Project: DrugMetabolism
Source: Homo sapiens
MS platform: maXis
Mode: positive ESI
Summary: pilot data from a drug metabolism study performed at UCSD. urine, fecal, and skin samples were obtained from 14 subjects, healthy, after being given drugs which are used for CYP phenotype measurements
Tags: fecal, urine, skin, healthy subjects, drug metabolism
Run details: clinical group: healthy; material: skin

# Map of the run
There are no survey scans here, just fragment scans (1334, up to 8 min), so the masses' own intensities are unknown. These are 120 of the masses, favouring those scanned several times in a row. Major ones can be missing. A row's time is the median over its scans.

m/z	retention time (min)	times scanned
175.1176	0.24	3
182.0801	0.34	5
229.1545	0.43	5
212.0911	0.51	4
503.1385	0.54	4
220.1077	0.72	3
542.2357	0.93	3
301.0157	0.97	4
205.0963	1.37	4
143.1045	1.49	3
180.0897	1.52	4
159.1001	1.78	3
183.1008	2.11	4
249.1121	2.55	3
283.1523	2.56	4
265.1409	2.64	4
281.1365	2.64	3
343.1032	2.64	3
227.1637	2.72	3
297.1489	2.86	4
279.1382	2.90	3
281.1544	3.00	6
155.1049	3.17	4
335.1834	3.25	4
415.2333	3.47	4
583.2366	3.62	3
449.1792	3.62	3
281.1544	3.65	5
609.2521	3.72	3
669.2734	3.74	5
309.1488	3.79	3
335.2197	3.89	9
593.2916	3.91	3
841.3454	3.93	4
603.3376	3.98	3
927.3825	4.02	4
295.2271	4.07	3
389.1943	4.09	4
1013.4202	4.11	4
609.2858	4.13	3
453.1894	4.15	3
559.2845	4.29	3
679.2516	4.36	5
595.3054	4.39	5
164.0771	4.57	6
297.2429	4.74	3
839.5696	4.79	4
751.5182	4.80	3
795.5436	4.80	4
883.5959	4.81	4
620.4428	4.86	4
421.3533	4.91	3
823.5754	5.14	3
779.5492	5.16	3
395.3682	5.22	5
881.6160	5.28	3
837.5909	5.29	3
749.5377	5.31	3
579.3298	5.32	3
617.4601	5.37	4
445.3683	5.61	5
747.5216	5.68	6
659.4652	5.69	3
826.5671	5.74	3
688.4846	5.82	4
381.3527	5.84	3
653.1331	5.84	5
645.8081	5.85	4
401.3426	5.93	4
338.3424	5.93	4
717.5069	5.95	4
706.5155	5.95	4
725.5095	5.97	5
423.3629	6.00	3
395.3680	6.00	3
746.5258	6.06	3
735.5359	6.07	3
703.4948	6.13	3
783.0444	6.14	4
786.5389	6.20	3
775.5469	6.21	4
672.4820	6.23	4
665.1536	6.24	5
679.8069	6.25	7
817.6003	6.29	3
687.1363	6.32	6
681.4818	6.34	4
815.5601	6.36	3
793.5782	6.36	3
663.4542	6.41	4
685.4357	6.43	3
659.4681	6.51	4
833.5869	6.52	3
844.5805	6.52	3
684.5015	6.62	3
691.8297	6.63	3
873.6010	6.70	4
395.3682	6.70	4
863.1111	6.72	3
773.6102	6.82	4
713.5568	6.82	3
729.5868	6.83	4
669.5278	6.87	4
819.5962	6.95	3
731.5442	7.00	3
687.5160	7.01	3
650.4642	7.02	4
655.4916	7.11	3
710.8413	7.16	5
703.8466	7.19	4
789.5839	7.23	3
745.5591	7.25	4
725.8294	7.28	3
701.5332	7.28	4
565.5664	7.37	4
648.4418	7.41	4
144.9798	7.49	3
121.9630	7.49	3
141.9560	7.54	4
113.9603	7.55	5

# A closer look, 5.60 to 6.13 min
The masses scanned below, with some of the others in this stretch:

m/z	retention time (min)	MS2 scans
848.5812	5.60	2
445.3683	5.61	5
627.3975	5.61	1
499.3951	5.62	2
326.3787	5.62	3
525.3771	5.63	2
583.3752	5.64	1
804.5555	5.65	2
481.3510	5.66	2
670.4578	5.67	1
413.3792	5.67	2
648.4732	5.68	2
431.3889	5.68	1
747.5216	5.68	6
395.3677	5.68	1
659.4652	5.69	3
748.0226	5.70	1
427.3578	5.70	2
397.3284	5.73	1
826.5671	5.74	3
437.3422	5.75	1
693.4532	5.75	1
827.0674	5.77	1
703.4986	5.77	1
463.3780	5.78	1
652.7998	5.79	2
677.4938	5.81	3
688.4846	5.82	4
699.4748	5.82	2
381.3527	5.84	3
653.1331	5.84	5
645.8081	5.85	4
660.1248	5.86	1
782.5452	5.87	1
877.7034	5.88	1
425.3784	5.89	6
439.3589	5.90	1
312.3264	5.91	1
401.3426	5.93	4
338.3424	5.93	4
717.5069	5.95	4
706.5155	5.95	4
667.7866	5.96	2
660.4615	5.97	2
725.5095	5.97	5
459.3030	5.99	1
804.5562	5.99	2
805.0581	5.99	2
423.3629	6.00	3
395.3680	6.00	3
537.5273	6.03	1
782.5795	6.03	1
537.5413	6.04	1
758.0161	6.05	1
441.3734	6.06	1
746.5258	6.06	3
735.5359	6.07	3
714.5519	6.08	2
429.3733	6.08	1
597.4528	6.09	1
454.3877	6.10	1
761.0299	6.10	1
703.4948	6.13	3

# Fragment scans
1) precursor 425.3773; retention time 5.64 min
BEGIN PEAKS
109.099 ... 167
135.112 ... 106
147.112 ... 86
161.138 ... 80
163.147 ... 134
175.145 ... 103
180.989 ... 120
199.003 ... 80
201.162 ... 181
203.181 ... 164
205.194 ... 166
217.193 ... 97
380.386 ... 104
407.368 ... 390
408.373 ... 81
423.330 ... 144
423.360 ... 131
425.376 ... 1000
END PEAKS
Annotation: Ion formula C30H49O+; adduct and structure open.

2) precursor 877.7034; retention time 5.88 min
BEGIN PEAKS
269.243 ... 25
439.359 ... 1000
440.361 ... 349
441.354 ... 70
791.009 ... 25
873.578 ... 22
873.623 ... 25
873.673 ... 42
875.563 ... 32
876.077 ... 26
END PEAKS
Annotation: Best ion formula, uncertain: C60H93O4+. Another ion of the same compound would help confirm this.
Peaks:
439.359: C30H47O2+
441.354: C33H45+

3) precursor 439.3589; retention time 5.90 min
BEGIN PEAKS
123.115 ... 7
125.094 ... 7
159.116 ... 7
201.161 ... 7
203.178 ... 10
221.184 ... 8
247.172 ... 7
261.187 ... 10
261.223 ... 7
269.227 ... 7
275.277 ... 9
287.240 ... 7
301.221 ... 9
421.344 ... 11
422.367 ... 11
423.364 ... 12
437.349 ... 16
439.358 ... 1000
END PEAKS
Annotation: Best ion formula, uncertain: C30H47O2+. A better scan would help confirm this.

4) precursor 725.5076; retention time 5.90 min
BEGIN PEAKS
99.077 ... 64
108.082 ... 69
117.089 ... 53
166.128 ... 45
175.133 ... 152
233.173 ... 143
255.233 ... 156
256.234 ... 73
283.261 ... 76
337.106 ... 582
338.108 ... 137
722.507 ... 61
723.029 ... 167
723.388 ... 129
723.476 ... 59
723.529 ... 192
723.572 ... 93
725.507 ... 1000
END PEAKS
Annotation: Best ion formula, uncertain: C41H74O8P+. Another ion of the same compound would help confirm this.

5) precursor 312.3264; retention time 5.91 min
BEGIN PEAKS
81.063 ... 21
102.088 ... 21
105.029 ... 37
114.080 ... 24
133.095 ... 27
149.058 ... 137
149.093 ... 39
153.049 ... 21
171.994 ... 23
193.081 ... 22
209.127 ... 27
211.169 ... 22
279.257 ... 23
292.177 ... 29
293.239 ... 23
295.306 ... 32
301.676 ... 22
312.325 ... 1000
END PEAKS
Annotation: Best ion formula, uncertain: C20H42NO+. The call may need more than this one scan.

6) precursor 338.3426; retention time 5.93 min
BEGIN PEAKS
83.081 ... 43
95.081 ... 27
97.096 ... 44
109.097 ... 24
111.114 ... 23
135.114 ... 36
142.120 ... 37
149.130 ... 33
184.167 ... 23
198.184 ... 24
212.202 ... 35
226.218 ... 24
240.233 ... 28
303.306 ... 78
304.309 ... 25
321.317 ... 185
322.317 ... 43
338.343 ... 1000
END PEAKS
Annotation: Ion formula C22H44NO+; adduct and structure open. A better scan would help confirm this.

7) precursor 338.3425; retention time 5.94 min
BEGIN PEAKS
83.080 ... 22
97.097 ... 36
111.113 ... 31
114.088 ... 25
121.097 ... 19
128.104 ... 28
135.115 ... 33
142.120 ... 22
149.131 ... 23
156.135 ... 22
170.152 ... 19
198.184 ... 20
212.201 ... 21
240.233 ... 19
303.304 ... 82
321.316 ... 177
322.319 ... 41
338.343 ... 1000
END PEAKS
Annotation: A weak lead: FA 22:1 amide, C22H43NO, [M+H]+.
Peaks:
135.115: C10H15+
149.131: C11H17+
170.152: C10H20NO+
198.184: C12H24NO+
212.201: C13H26NO+
240.233: C15H30NO+
303.304: C22H39+
321.316: C22H41O+
338.343: C22H44NO+ (precursor)

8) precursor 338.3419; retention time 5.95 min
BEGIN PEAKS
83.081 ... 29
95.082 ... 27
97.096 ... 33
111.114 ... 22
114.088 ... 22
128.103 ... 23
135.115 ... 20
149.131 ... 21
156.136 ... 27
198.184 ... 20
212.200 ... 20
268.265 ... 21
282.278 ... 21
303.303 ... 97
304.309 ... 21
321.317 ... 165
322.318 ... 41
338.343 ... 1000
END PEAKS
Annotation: A weak lead: FA 22:1 amide, C22H43NO, [M+H]+.

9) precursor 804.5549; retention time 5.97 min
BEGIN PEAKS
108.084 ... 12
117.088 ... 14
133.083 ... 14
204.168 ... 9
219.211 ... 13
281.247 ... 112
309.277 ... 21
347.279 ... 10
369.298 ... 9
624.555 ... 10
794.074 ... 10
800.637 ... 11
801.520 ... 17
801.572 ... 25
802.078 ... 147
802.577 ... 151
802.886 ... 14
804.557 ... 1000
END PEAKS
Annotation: Ion formula C46H79NO8P+; adduct and structure open. A better scan would help confirm this.

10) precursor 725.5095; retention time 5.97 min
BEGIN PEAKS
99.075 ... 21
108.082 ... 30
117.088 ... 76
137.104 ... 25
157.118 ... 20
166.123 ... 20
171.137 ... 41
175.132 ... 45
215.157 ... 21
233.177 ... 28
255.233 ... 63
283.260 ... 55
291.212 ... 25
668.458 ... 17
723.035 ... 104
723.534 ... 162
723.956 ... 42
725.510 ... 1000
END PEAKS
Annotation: Best ion formula, uncertain: C41H74O8P+. Another ion of the same compound would help confirm this.

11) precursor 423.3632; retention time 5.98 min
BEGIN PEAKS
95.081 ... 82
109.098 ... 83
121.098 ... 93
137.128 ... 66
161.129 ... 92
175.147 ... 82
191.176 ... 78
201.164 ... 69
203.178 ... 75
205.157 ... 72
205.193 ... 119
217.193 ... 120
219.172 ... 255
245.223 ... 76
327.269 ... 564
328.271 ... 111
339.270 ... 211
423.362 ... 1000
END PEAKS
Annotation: Likely formula C30H46O ([M+H]+, ion C30H47O+).
Peaks:
175.147: C13H19+
201.164: C15H21+
203.178: C15H23+
205.157: C14H21O+
205.193: C15H25+
217.193: C16H25+
219.172: C15H23O+
245.223: C18H29+
327.269: C23H35O+
339.270: C24H35O+
423.362: C30H47O+ (precursor)

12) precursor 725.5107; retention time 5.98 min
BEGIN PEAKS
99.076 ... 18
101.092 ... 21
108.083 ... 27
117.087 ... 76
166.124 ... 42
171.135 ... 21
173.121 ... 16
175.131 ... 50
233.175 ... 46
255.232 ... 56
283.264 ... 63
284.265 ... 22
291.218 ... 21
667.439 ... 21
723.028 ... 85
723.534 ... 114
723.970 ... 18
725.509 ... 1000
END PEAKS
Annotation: Best ion formula, uncertain: C41H74O8P+. Another ion of the same compound would help confirm this.

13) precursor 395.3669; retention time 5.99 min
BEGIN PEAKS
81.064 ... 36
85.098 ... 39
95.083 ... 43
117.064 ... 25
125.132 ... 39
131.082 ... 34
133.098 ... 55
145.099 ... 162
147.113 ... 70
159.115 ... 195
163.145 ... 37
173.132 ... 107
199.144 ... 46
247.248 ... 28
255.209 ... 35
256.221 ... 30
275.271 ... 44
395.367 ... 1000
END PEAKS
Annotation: Best ion formula, uncertain: C29H47+. A better scan would help confirm this.

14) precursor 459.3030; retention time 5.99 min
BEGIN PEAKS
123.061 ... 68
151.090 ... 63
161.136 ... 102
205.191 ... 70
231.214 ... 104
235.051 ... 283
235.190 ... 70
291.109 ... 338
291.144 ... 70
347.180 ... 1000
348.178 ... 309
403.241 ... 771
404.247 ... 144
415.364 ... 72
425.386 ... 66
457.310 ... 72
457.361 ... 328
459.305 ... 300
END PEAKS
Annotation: Best ion formula, uncertain: C30H39N2O2+.

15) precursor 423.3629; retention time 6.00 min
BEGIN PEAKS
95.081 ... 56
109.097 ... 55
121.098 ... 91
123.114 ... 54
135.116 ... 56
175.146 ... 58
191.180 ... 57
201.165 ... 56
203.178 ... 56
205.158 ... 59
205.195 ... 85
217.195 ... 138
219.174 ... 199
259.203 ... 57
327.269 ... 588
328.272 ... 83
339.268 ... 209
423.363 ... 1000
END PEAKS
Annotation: Likely formula C30H46O ([M+H]+, ion C30H47O+).
Peaks:
135.116: C10H15+
175.146: C13H19+
191.180: C14H23+
203.178: C15H23+
205.158: C14H21O+
205.195: C15H25+
217.195: C16H25+
219.174: C15H23O+
259.203: C18H27O+
327.269: C23H35O+
339.268: C24H35O+
423.363: C30H47O+ (precursor)

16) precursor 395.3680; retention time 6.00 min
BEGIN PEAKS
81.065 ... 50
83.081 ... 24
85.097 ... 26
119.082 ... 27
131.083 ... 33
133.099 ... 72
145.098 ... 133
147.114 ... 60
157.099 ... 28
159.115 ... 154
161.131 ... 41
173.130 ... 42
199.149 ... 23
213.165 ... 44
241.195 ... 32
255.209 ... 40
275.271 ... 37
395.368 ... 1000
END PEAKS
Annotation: Best ion formula, uncertain: C29H47+. Class: Steroids and steroid derivatives.
Candidates, with the chance of each:
Ikshusterol, CCC(CCC(C)C1CCC2C3C(O)C=C4CC(O)CCC4(C)C3CCC12C)C(C)C as [M+H-2H2O]+ 0.19
Stigmast-4-ene-3,6-diol, CCC(CCC(C)C1CCC2C3CC(O)C4=CC(O)CCC4(C)C3CCC12C)C(C)C as [M+H-2H2O]+ 0.04
CCC(CCC(C)C1CCC2C3C=CC4=CC=CCC4(C)C3CCC12C)C(C)C as [M+H]+ 0.04
not listed 0.73
Peaks:
147.114: C11H15+
157.099: C12H13+
159.115: C12H15+
161.131: C12H17+
173.130: C13H17+
199.149: C15H19+
213.165: C16H21+
241.195: C18H25+
255.209: C19H27+
275.271: C20H35+
395.368: C29H47+ (precursor)

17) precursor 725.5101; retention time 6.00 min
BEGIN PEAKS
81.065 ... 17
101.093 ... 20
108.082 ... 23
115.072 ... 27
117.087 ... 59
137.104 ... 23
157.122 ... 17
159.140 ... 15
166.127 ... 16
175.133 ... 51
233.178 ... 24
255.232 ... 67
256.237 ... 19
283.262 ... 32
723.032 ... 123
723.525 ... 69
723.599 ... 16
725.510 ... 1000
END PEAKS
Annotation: Best ion formula, uncertain: C41H74O8P+. Another ion of the same compound would help confirm this.

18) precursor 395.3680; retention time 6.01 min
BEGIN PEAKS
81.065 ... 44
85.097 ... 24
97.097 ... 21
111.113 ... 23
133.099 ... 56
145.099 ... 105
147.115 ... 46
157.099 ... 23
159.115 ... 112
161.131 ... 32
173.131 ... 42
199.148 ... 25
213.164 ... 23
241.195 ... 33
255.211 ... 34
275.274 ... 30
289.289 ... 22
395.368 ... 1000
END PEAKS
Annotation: Best ion formula, uncertain: C29H47+.
Candidates, with the chance of each:
Ikshusterol, CCC(CCC(C)C1CCC2C3C(O)C=C4CC(O)CCC4(C)C3CCC12C)C(C)C as [M+H-2H2O]+ 0.19
Stigmast-4-ene-3,6-diol, CCC(CCC(C)C1CCC2C3CC(O)C4=CC(O)CCC4(C)C3CCC12C)C(C)C as [M+H-2H2O]+ 0.04
CCC(CCC(C)C1CCC2C3C=CC4=CC=CCC4(C)C3CCC12C)C(C)C as [M+H]+ 0.04
not listed 0.73
Peaks:
147.115: C11H15+
157.099: C12H13+
159.115: C12H15+
161.131: C12H17+
173.131: C13H17+
199.148: C15H19+
213.164: C16H21+
241.195: C18H25+
255.211: C19H27+
275.274: C20H35+
289.289: C21H37+
395.368: C29H47+ (precursor)

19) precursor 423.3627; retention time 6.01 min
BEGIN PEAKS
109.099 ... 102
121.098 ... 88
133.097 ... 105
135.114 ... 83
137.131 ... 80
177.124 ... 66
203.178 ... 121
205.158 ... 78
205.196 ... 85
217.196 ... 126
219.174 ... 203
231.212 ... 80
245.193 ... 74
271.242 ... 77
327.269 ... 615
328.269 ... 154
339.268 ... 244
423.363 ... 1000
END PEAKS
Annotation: Best ion formula, uncertain: C30H47O+.
Peaks:
109.099: C8H13+
137.131: C10H17+
203.178: C15H23+
205.158: C14H21O+
205.196: C15H25+
217.196: C16H25+
219.174: C15H23O+
231.212: C17H27+
271.242: C20H31+
327.269: C23H35O+
339.268: C24H35O+
423.363: C30H47O+ (precursor)

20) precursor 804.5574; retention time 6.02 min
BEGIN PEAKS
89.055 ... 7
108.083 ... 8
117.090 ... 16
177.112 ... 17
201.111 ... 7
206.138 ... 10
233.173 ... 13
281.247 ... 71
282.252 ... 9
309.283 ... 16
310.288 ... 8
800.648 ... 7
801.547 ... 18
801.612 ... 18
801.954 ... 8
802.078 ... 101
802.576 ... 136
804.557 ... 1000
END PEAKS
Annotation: Best ion formula, uncertain: C46H79NO8P+. A better scan would help confirm this.

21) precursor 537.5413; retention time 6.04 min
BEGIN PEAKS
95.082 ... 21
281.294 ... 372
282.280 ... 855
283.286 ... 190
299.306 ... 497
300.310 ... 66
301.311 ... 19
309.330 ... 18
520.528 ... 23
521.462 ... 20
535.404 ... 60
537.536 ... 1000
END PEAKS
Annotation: Likely N-[2-(hexadecanoylamino)ethyl]hexadecanamide, CCCCCCCCCCCCCCCC(=O)NCCNC(=O)CCCCCCCCCCCCCCC or a close isomer (C34H68N2O2, [M+H]+).
Peaks:
281.294: C18H37N2+
282.280: C18H36NO+
299.306: C18H39N2O+
537.536: C34H69N2O2+ (precursor)

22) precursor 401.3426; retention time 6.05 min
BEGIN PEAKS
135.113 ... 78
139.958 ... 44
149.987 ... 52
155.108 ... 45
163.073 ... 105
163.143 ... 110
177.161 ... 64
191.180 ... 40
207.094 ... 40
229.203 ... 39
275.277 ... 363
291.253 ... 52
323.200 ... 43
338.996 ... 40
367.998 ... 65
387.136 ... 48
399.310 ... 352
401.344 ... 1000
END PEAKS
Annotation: Best ion formula, uncertain: C27H45O2+. A better scan would help confirm this.

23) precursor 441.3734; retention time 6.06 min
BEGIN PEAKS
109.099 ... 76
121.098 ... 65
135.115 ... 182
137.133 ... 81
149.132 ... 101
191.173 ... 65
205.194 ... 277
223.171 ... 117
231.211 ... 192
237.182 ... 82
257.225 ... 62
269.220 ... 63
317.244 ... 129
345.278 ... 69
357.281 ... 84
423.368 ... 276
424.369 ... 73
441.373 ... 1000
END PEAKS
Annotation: Best ion formula, uncertain: C30H49O2+.

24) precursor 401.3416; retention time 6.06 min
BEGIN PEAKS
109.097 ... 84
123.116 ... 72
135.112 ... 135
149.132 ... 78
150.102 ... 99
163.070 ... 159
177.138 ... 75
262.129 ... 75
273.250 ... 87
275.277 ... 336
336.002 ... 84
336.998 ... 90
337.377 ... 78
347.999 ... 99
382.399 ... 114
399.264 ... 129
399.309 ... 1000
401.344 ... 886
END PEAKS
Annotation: Best ion formula, uncertain: C27H45O2+. A better scan would help confirm this. Some main peaks are unassigned, so the spectrum may be mixed.

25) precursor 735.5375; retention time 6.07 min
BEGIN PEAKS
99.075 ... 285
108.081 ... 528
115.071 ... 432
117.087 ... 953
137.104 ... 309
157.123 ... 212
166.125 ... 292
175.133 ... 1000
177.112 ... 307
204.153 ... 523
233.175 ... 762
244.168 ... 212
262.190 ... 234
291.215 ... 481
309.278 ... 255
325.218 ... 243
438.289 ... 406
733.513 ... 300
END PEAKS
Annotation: Small ions: 157.123 C9H17O2+, 108.081 C7H10N+. No confident formula. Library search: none.

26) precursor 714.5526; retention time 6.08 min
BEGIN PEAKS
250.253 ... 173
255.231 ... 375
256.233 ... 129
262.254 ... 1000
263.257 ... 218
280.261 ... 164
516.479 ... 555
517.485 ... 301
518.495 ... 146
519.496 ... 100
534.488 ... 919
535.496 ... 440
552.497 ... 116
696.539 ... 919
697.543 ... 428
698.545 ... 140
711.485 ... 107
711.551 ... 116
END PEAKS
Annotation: A weak lead: HexCer 34:2;O3, C40H75NO9, [M+H]+.
Peaks:
250.253: C17H32N+
255.231: C16H31O2+
262.254: C18H32N+
280.261: C18H34NO+
516.479: C34H62NO2+
517.485: C31H65O5+
518.495: C34H64NO2+
534.488: C34H64NO3+
552.497: C34H66NO4+
696.539: C40H74NO8+

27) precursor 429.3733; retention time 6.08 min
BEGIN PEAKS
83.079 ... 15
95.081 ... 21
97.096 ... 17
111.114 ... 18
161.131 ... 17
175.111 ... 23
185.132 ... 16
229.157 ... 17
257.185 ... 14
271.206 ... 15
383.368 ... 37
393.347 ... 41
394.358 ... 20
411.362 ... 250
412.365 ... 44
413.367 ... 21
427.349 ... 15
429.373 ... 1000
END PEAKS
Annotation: Ion formula C29H49O2+; adduct and structure open.
Peaks:
161.131: C12H17+
175.111: C12H15O+
185.132: C14H17+
229.157: C16H21O+
271.206: C19H27O+
383.368: C28H47+
393.347: C29H45+
411.362: C29H47O+
429.373: C29H49O2+ (precursor)

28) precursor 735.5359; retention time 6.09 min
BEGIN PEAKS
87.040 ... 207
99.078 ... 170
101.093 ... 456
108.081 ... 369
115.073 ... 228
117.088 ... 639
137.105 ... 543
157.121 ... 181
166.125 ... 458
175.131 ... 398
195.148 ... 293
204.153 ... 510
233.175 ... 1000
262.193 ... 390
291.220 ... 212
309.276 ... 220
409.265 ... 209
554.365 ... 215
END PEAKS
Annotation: Small ions: 108.081 C7H10N+. No confident formula. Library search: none.

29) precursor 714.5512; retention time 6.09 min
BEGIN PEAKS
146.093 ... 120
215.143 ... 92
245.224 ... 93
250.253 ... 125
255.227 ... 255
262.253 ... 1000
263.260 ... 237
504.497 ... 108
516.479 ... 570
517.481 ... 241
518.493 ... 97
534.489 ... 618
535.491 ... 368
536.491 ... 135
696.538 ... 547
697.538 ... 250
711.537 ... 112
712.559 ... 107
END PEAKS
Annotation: A weak lead: HexCer 34:2;O3, C40H75NO9, [M+H]+.
Peaks:
215.143: C15H19O+
245.224: C18H29+
250.253: C17H32N+
262.253: C18H32N+
516.479: C34H62NO2+
518.493: C34H64NO2+
534.489: C34H64NO3+
696.538: C40H74NO8+

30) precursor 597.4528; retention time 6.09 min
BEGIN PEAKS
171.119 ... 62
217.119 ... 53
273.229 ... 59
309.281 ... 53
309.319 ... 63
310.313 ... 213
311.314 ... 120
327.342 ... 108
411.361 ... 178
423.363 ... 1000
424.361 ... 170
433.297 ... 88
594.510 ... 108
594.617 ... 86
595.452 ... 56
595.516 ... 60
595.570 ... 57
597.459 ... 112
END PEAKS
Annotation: Likely formula C38H60O5 ([M+H]+, ion C38H61O5+). A better scan would help confirm this.
Candidates for C38H60O5 [M+H]+, with the chance of each:
C=C(C)C1CCC2(C=O)CCC3(C)C(CCC4C5(C)CCC(OC(=O)CC(C)(C)CC(=O)OC)C(C)(C)C5CCC43C)C12 0.15
C=C(C)C1CCC2(CC=O)CCC3(C)C(CCC4C5(C)CCC(OC(=O)CC(C)(C)CC(=O)O)C(C)(C)C5CCC43C)C12 0.03
not listed 0.82
Peaks:
217.119: C14H17O2+
411.361: C29H47O+
423.363: C30H47O+
433.297: C26H41O5+

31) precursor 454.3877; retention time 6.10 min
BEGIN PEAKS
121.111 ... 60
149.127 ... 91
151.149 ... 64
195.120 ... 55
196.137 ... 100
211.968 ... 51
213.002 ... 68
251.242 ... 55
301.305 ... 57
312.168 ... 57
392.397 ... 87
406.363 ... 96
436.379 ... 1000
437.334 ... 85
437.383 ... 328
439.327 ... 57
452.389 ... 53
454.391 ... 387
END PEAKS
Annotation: Best ion formula, uncertain: C27H52NO4+.
Peaks:
151.149: C11H19+
406.363: C26H48NO2+
436.379: C27H50NO3+
454.391: C27H52NO4+ (precursor)

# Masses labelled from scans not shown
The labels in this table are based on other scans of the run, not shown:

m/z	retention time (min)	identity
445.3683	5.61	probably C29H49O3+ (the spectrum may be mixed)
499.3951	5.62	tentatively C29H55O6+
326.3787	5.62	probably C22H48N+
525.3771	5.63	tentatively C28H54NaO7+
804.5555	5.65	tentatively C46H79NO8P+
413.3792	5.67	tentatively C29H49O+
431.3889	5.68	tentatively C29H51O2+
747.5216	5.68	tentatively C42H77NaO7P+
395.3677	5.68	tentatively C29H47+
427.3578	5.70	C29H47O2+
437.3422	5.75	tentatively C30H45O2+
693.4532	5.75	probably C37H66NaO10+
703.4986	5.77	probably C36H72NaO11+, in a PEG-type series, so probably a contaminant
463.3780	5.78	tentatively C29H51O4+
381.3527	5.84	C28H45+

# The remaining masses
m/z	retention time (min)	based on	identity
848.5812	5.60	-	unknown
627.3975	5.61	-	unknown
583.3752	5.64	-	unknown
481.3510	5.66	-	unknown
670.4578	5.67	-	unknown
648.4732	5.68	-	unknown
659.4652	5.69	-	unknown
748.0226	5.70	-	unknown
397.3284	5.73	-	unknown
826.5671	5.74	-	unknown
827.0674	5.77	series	probably a PEG-type polymer or detergent, one of a series 44.026 Da apart in neutral mass
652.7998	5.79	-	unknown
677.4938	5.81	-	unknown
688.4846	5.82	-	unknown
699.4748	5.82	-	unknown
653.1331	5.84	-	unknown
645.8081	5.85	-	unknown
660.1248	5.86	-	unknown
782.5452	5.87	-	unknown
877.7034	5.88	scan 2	tentatively C60H93O4+
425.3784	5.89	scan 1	probably C30H49O+
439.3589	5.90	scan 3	tentatively C30H47O2+
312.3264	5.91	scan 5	tentatively C20H42NO+
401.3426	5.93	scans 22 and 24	tentatively C27H45O2+
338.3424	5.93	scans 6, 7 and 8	tentatively FA 22:1 amide, C22H43NO [M+H]+, usually a lab contaminant
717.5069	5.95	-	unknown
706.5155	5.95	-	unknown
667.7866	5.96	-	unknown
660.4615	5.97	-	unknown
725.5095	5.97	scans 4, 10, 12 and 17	tentatively C41H74O8P+, in a PEG-type series, so probably a contaminant
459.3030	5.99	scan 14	tentatively C30H39N2O2+
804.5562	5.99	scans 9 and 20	probably C46H79NO8P+
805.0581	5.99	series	probably a PEG-type polymer or detergent, one of a series 44.026 Da apart in neutral mass
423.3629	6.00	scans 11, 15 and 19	probably C30H46O [M+H]+
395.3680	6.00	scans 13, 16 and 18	tentatively C29H47+
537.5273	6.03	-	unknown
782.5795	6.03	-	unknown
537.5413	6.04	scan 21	likely N-[2-(hexadecanoylamino)ethyl]hexadecanamide or an isomer, C34H68N2O2 [M+H]+, usually a lab contaminant
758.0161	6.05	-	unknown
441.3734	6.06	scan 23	tentatively C30H49O2+
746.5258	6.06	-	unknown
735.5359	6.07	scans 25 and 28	unknown
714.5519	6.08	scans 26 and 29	tentatively HexCer 34:2;O3, C40H75NO9 [M+H]+
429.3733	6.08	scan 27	C29H49O2+
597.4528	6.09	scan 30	probably C38H60O5 [M+H]+
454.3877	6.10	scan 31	tentatively C27H52NO4+
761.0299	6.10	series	probably a PEG-type polymer or detergent, one of a series 44.026 Da apart in neutral mass
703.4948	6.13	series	probably a PEG-type polymer or detergent, one of a series 44.026 Da apart in neutral mass